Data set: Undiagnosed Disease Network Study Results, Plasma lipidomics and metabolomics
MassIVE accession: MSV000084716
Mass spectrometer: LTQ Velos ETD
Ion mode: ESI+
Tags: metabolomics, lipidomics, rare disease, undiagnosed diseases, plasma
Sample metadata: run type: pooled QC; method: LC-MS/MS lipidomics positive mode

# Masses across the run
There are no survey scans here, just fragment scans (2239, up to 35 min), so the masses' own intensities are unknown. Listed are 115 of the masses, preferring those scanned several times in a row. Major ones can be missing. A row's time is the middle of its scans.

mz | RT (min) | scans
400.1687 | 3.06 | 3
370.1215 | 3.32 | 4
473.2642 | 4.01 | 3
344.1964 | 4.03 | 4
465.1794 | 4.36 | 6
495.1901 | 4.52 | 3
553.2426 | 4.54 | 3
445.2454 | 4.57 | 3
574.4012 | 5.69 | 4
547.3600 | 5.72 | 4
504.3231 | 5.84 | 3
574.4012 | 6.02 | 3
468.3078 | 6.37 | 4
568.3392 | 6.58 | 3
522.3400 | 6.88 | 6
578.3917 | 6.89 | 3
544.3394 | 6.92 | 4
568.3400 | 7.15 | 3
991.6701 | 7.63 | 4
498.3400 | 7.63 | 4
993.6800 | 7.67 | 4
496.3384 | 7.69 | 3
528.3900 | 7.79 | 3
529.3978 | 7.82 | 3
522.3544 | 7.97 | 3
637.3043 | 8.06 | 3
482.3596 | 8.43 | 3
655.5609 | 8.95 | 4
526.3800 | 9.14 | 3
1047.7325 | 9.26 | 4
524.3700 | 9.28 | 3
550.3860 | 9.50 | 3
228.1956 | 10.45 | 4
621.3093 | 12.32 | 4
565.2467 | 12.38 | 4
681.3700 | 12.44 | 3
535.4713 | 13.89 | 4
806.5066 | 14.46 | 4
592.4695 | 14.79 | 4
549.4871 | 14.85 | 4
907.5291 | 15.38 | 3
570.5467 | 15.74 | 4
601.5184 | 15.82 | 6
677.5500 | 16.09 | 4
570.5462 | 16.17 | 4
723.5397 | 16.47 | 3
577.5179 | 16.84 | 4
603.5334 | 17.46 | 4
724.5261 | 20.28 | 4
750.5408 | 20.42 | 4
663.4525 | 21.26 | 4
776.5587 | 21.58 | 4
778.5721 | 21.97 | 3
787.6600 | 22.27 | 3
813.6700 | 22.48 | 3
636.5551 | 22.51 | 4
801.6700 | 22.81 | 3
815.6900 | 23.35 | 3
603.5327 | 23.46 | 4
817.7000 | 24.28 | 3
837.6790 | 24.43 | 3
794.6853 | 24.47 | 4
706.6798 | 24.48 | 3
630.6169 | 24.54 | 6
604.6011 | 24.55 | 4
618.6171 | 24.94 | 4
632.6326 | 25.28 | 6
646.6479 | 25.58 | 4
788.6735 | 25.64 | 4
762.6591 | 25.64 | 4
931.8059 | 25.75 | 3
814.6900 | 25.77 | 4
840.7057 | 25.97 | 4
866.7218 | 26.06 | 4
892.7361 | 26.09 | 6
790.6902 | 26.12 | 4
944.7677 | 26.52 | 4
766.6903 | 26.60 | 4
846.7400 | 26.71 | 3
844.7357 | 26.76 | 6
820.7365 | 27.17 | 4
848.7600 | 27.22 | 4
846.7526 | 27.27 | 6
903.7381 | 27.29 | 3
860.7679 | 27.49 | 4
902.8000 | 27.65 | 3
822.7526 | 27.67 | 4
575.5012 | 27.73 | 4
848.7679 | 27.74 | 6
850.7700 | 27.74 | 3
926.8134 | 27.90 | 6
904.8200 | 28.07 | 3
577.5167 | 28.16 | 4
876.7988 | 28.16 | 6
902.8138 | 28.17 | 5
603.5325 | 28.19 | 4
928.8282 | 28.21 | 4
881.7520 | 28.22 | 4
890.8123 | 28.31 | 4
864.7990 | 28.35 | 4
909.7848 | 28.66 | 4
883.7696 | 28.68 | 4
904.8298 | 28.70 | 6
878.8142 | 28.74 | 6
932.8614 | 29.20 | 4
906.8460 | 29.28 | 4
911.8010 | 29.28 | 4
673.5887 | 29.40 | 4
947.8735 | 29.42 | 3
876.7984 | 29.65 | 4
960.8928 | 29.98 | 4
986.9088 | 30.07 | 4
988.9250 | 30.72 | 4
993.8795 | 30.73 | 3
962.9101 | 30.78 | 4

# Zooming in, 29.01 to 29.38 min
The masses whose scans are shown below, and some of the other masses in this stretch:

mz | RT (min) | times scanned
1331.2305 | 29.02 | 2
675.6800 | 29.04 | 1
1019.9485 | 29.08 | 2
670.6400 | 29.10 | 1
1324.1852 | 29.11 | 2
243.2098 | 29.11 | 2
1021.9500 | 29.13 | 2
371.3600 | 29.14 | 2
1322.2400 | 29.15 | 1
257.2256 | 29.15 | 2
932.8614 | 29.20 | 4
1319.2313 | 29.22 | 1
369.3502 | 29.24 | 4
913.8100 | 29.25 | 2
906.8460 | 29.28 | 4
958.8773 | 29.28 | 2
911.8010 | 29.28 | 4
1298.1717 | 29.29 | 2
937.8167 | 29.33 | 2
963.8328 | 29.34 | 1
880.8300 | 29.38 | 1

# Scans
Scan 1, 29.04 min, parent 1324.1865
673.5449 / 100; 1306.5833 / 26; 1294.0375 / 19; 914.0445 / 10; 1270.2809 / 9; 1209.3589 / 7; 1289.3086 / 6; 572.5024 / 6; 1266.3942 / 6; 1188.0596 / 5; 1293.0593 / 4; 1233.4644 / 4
Ion formula C90H156NaO4+; adduct and structure open. Another ion of the same compound would help confirm this. Some main peaks are unassigned, so the spectrum may be mixed.

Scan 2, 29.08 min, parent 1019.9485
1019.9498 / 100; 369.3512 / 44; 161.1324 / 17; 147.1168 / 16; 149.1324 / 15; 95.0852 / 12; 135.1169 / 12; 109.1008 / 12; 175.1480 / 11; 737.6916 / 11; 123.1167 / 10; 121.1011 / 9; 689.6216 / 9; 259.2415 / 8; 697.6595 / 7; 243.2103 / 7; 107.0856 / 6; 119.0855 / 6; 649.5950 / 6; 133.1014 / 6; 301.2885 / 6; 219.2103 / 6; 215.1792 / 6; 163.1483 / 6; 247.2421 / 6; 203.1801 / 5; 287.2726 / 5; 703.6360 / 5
Likely formula C72H122O2 ([M+H]+, ion C72H123O2+). A better scan would help confirm this. Estimated probability 0.70.
Possible structures for C72H122O2 [M+H]+ (probability):
  0.25 CC(C)CCCC(C)C1CCC2C3CC=C4CC(CCCCCCCCC=CCCCCCCCC(=O)OC5CCC6(C)C(=CCC7C6CCC6(C)C(C(C)CCCC(C)C)CCC76)C5)CCC4(C)C3CCC12C
  0.75 none of these
Peaks:
  95.0852 = C7H11+
  107.0856 = C8H11+
  109.1008 = C8H13+
  119.0855 = C9H11+
  121.1011 = C9H13+
  123.1167 = C9H15+
  133.1014 = C10H13+
  135.1169 = C10H15+
  147.1168 = C11H15+
  149.1324 = C11H17+
  161.1324 = C12H17+
  163.1483 = C12H19+
  175.1480 = C13H19+
  203.1801 = C15H23+
  215.1792 = C16H23+
  219.2103 = C16H27+
  243.2103 = C18H27+
  247.2421 = C18H31+
  259.2415 = C19H31+
  287.2726 = C21H35+
  301.2885 = C22H37+
  369.3512 = C27H45+
  689.6216 = C48H81O2+
  703.6360 = C49H83O2+
  1019.9498 = precursor

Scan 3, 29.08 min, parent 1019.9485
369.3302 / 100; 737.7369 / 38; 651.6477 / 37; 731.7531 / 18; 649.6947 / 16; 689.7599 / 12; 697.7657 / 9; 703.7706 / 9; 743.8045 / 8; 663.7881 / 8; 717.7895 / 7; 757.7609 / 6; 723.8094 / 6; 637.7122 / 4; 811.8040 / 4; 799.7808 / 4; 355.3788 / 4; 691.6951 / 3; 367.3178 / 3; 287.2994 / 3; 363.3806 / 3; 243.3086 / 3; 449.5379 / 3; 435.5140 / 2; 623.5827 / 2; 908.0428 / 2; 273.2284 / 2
Tentative composition C72H123O2+. A better scan would help confirm this. Some main peaks are unassigned, so the spectrum may be mixed.

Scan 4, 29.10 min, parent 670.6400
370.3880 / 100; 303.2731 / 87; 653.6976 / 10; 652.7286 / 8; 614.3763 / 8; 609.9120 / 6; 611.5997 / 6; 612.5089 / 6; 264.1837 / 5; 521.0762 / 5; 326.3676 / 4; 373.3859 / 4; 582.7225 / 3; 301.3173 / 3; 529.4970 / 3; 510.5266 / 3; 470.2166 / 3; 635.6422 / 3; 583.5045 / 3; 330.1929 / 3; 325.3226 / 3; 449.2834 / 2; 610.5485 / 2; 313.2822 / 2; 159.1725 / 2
Tentative composition C45H82NO2+. What was isolated is the M+2 isotope of that ion.

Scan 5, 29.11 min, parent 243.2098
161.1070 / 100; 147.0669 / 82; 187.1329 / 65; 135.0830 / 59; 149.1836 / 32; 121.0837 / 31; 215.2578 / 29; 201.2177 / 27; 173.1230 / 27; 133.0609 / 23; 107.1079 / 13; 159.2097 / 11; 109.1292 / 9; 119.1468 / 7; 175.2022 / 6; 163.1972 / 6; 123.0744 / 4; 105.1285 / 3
Ion formula C18H27+; adduct and structure open. A better scan would help confirm this. Some main peaks are unassigned, so the spectrum may be mixed.

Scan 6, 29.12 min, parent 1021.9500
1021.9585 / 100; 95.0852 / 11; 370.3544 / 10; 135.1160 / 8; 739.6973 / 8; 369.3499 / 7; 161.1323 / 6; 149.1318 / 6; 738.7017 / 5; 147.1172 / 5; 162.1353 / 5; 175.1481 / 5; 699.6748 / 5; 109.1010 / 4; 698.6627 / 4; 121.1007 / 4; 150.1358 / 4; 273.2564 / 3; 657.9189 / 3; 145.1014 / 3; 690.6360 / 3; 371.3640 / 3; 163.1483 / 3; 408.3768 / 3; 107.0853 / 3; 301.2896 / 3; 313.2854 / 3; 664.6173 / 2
By mass alone: 163.1483 C12H19+, 161.1323 C12H17+, 149.1318 C11H17+, 147.1172 C11H15+, 145.1014 C11H13+, 135.1160 C10H15+, 121.1007 C9H13+, 109.1010 C8H13+, 107.0853 C8H11+, 95.0852 C7H11+.

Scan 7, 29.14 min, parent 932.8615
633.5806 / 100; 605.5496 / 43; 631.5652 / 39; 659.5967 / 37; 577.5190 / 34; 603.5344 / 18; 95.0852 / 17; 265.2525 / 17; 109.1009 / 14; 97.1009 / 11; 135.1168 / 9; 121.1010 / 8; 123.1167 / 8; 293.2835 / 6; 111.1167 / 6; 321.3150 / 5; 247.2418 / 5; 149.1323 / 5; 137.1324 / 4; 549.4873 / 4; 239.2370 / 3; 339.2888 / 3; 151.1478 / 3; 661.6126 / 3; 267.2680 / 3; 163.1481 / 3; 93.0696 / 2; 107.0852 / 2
triacylglycerol; TG 56:2; C59H110O6; [M+NH4]+.
Peaks:
  95.0852 = C7H11+
  97.1009 = C7H13+
  109.1009 = C8H13+
  111.1167 = C8H15+
  121.1010 = C9H13+
  123.1167 = C9H15+
  135.1168 = C10H15+
  137.1324 = C10H17+
  149.1323 = C11H17+
  247.2418 = C18H31+
  265.2525 = C18H33O+
  293.2835 = C20H37O+
  321.3150 = C22H41O+
  549.4873 = C35H65O4+
  577.5190 = C37H69O4+
  603.5344 = C39H71O4+
  605.5496 = C39H73O4+
  631.5652 = C41H75O4+
  633.5806 = C41H77O4+
  659.5967 = C43H79O4+

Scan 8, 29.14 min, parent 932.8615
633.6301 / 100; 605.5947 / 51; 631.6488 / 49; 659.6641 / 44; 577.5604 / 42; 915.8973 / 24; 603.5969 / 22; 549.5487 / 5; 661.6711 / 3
Tentative composition C59H114NO6+.

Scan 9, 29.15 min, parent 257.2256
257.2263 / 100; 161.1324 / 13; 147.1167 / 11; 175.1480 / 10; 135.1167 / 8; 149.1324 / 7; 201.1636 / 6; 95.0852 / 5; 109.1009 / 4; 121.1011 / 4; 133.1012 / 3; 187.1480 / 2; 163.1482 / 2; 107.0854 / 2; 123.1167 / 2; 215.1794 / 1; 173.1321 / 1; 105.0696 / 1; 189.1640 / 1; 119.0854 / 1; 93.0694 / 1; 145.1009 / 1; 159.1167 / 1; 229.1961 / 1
Ion formula C19H29+; adduct and structure open. Estimated probability 1.00. Class: Steroids and steroid derivatives.
Peaks:
  93.0694 = C7H9+
  95.0852 = C7H11+
  105.0696 = C8H9+
  107.0854 = C8H11+
  109.1009 = C8H13+
  119.0854 = C9H11+
  121.1011 = C9H13+
  123.1167 = C9H15+
  133.1012 = C10H13+
  135.1167 = C10H15+
  145.1009 = C11H13+
  147.1167 = C11H15+
  149.1324 = C11H17+
  159.1167 = C12H15+ loss of C7H14
  161.1324 = C12H17+ loss of C7H12
  163.1482 = C12H19+ loss of C7H10
  173.1321 = C13H17+ loss of C6H12
  175.1480 = C13H19+ loss of C6H10
  187.1480 = C14H19+ loss of C5H10
  189.1640 = C14H21+ loss of C5H8
  201.1636 = C15H21+ loss of C4H8
  215.1794 = C16H23+ loss of C3H6
  257.2263 = precursor

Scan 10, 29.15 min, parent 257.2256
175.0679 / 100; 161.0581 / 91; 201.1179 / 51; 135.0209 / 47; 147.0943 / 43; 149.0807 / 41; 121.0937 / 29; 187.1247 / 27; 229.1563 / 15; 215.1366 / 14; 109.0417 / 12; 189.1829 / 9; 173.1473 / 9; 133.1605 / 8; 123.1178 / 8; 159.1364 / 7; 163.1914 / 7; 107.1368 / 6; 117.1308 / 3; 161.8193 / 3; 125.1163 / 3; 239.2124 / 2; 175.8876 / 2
Ion formula C19H29+; adduct and structure open. A better scan would help confirm this. Some main peaks are unassigned, so the spectrum may be mixed.

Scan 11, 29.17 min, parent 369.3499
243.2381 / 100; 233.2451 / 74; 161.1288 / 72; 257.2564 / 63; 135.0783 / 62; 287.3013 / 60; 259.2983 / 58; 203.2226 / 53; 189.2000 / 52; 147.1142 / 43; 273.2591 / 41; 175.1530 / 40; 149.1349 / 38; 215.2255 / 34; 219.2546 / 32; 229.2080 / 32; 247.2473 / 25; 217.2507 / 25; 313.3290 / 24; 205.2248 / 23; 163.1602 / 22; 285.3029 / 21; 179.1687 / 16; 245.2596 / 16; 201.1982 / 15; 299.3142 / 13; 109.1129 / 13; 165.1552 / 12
Ion formula C27H45+; adduct and structure open. A better scan would help confirm this. Some main peaks are unassigned, so the spectrum may be mixed.

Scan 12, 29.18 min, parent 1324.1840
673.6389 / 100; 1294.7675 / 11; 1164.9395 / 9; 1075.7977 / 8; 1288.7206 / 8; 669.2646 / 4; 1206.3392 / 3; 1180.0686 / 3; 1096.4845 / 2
Ion formula C90H156NaO4+; adduct and structure open. Another ion of the same compound would help confirm this. Some main peaks are unassigned, so the spectrum may be mixed.

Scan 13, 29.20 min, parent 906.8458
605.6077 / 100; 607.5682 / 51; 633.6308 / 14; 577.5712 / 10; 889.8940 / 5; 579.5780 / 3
Ion formula C57H112NO6+; adduct and structure open. Estimated probability 0.98. Class: Glycerolipids.
Peaks:
  607.5682 = C39H75O4+

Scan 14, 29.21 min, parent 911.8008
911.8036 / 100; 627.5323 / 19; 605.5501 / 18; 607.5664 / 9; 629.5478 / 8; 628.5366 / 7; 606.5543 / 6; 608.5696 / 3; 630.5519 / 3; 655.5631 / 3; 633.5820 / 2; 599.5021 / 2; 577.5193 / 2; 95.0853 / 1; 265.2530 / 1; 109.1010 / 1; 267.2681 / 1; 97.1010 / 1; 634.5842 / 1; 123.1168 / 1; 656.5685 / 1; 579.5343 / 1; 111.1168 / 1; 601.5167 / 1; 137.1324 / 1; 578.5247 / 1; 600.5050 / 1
Likely formula C57H108O6 ([M+Na]+, ion C57H108NaO6+). Estimated probability 0.87. Class: Glycerolipids.
Peaks:
  95.0853 = C7H11+
  97.1010 = C7H13+
  109.1010 = C8H13+
  265.2530 = C18H33O+
  267.2681 = C18H35O+
  577.5193 = C37H69O4+
  599.5021 = C37H68NaO4+
  607.5664 = C39H75O4+
  627.5323 = C39H72NaO4+
  633.5820 = C41H77O4+
  655.5631 = C41H76NaO4+
  911.8036 = precursor

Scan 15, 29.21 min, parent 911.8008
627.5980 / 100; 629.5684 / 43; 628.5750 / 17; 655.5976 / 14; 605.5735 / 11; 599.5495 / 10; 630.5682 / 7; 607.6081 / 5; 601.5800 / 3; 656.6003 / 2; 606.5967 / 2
Ion formula C57H108NaO6+; adduct and structure open. A better scan would help confirm this.

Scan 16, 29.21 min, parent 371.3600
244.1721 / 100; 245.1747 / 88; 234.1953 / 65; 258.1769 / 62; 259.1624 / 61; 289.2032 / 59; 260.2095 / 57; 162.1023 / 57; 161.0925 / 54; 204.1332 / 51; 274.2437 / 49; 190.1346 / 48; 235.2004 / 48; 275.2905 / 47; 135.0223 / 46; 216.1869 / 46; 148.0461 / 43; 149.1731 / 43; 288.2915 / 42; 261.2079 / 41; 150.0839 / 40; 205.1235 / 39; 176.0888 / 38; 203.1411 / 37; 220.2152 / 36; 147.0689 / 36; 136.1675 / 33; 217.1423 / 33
By mass alone: 162.1023 C9H12N3+.

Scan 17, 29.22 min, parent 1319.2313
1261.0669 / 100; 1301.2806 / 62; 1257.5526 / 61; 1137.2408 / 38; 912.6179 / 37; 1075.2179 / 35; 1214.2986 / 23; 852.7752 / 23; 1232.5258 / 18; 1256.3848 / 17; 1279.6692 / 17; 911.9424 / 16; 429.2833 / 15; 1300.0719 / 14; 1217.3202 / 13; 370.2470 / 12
Tentative composition C90H160NO4+. Another ion of the same compound would help confirm this.

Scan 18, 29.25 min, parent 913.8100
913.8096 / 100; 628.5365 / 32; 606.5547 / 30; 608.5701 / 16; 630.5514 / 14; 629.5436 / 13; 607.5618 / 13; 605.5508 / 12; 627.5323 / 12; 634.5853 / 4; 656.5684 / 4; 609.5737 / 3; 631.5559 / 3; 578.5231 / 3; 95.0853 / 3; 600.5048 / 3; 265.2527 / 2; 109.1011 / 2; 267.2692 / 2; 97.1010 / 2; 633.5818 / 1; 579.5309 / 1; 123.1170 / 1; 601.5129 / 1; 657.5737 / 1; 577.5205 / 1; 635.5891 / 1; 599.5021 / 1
By mass alone: 109.1011 C8H13+, 95.0853 C7H11+.

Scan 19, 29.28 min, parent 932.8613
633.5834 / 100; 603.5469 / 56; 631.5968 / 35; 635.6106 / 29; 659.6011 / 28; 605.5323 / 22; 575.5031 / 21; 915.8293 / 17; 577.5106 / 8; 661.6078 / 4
triacylglycerol; TG 56:2; C59H110O6; [M+NH4]+.
Peaks:
  575.5031 = C37H67O4+
  633.5834 = C41H77O4+

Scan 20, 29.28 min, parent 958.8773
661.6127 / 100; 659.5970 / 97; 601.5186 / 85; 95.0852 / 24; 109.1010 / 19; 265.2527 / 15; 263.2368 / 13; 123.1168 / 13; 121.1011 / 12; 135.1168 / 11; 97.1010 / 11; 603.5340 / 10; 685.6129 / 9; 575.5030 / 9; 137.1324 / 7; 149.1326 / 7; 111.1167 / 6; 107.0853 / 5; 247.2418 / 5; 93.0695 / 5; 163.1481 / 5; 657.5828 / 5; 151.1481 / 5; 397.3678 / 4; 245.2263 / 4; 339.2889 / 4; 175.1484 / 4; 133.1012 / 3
[M+NH4]+ of TG 58:3, C61H112O6 (rule-based lipid annotation).
Peaks:
  93.0695 = C7H9+
  95.0852 = C7H11+
  97.1010 = C7H13+
  107.0853 = C8H11+
  109.1010 = C8H13+
  111.1167 = C8H15+
  121.1011 = C9H13+
  123.1168 = C9H15+
  135.1168 = C10H15+
  137.1324 = C10H17+
  149.1326 = C11H17+
  151.1481 = C11H19+
  163.1481 = C12H19+
  245.2263 = C18H29+
  247.2418 = C18H31+
  263.2368 = C18H31O+
  265.2527 = C18H33O+
  397.3678 = C25H49O3+
  575.5030 = C37H67O4+
  601.5186 = C39H69O4+
  603.5340 = C39H71O4+
  657.5828 = C43H77O4+
  659.5970 = C43H79O4+
  661.6127 = C43H81O4+
  685.6129 = C45H81O4+

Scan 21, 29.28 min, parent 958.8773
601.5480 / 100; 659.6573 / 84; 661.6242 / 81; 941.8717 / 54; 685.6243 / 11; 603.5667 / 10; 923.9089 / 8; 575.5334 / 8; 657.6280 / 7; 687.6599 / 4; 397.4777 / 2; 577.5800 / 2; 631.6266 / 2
Tentative composition C61H116NO6+.

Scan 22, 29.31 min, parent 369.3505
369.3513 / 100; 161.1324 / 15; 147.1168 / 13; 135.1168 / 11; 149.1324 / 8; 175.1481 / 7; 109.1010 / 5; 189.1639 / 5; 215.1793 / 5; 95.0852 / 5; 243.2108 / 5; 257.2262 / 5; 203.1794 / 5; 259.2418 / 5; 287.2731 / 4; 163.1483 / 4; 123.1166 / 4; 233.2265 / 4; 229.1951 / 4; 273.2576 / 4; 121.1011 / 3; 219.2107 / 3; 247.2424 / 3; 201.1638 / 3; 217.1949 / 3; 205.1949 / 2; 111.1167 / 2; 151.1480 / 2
Ion formula C27H45+; adduct and structure open. Estimated probability 1.00. Class: Steroids and steroid derivatives.
Peaks:
  95.0852 = C7H11+
  109.1010 = C8H13+
  111.1167 = C8H15+
  121.1011 = C9H13+
  123.1166 = C9H15+
  135.1168 = C10H15+
  147.1168 = C11H15+
  149.1324 = C11H17+
  151.1480 = C11H19+
  161.1324 = C12H17+
  163.1483 = C12H19+
  175.1481 = C13H19+
  189.1639 = C14H21+
  201.1638 = C15H21+
  203.1794 = C15H23+
  205.1949 = C15H25+
  215.1793 = C16H23+
  217.1949 = C16H25+
  219.2107 = C16H27+
  229.1951 = C17H25+
  233.2265 = C17H29+
  243.2108 = C18H27+
  247.2424 = C18H31+
  257.2262 = C19H29+
  259.2418 = C19H31+
  273.2576 = C20H33+ loss of C7H12
  287.2731 = C21H35+ loss of C6H10
  369.3513 = precursor

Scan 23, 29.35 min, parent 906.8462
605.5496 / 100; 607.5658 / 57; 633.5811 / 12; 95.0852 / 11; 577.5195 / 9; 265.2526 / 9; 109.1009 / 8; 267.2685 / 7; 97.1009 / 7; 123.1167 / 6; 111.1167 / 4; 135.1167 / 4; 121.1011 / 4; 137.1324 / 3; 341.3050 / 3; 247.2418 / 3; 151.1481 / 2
Appears at about the same time as scan 14, and the two masses fit one molecule, C57H108O6, as [M+Na]+ there and [M+NH4]+ here. [M+NH4]+ of TG 54:1, C57H108O6 (rule-based lipid annotation).
Peaks:
  95.0852 = C7H11+
  97.1009 = C7H13+
  109.1009 = C8H13+
  123.1167 = C9H15+
  265.2526 = C18H33O+
  267.2685 = C18H35O+
  577.5195 = C37H69O4+
  605.5496 = C39H73O4+
  607.5658 = C39H75O4+
  633.5811 = C41H77O4+

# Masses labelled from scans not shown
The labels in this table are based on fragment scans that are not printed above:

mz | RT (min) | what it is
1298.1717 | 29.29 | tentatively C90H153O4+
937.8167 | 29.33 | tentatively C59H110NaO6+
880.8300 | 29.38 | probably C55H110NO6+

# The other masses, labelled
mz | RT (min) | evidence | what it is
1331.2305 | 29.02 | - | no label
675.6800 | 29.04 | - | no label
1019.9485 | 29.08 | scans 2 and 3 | probably C72H122O2 [M+H]+
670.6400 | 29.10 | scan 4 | perhaps an isotope peak of C45H82NO2+
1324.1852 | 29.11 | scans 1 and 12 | probably C90H156NaO4+ (the spectrum may be mixed)
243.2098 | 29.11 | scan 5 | probably C18H27+ (the spectrum may be mixed)
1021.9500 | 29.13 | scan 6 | no label
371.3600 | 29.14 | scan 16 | no label
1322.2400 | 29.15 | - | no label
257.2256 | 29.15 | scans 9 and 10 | C19H29+
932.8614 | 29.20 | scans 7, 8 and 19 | TG 56:2, C59H110O6 [M+NH4]+
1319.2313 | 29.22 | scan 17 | tentatively C90H160NO4+
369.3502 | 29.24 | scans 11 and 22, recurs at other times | probably C27H45+ (the spectrum may be mixed) (perhaps background, or a peak's tail)
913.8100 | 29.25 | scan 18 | no label
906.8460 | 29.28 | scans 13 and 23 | TG 54:1, C57H108O6 [M+NH4]+
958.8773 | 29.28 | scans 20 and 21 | TG 58:3, C61H112O6 [M+NH4]+
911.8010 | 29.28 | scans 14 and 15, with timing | probably [M+Na]+ of the molecule that gives 906.8460 (TG 54:1)
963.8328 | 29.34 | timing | probably [M+Na]+ of the molecule that gives 958.8773 (TG 58:3)

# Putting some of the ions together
- At 29.28 min, 2 masses probably come from one molecule, TG 54:1 (C57H108O6): 906.8460 [M+NH4]+ and 911.8010 [M+Na]+.
- At 29.28 min, 2 masses probably come from one molecule, TG 58:3 (C61H112O6): 958.8773 [M+NH4]+ and 963.8328 [M+Na]+.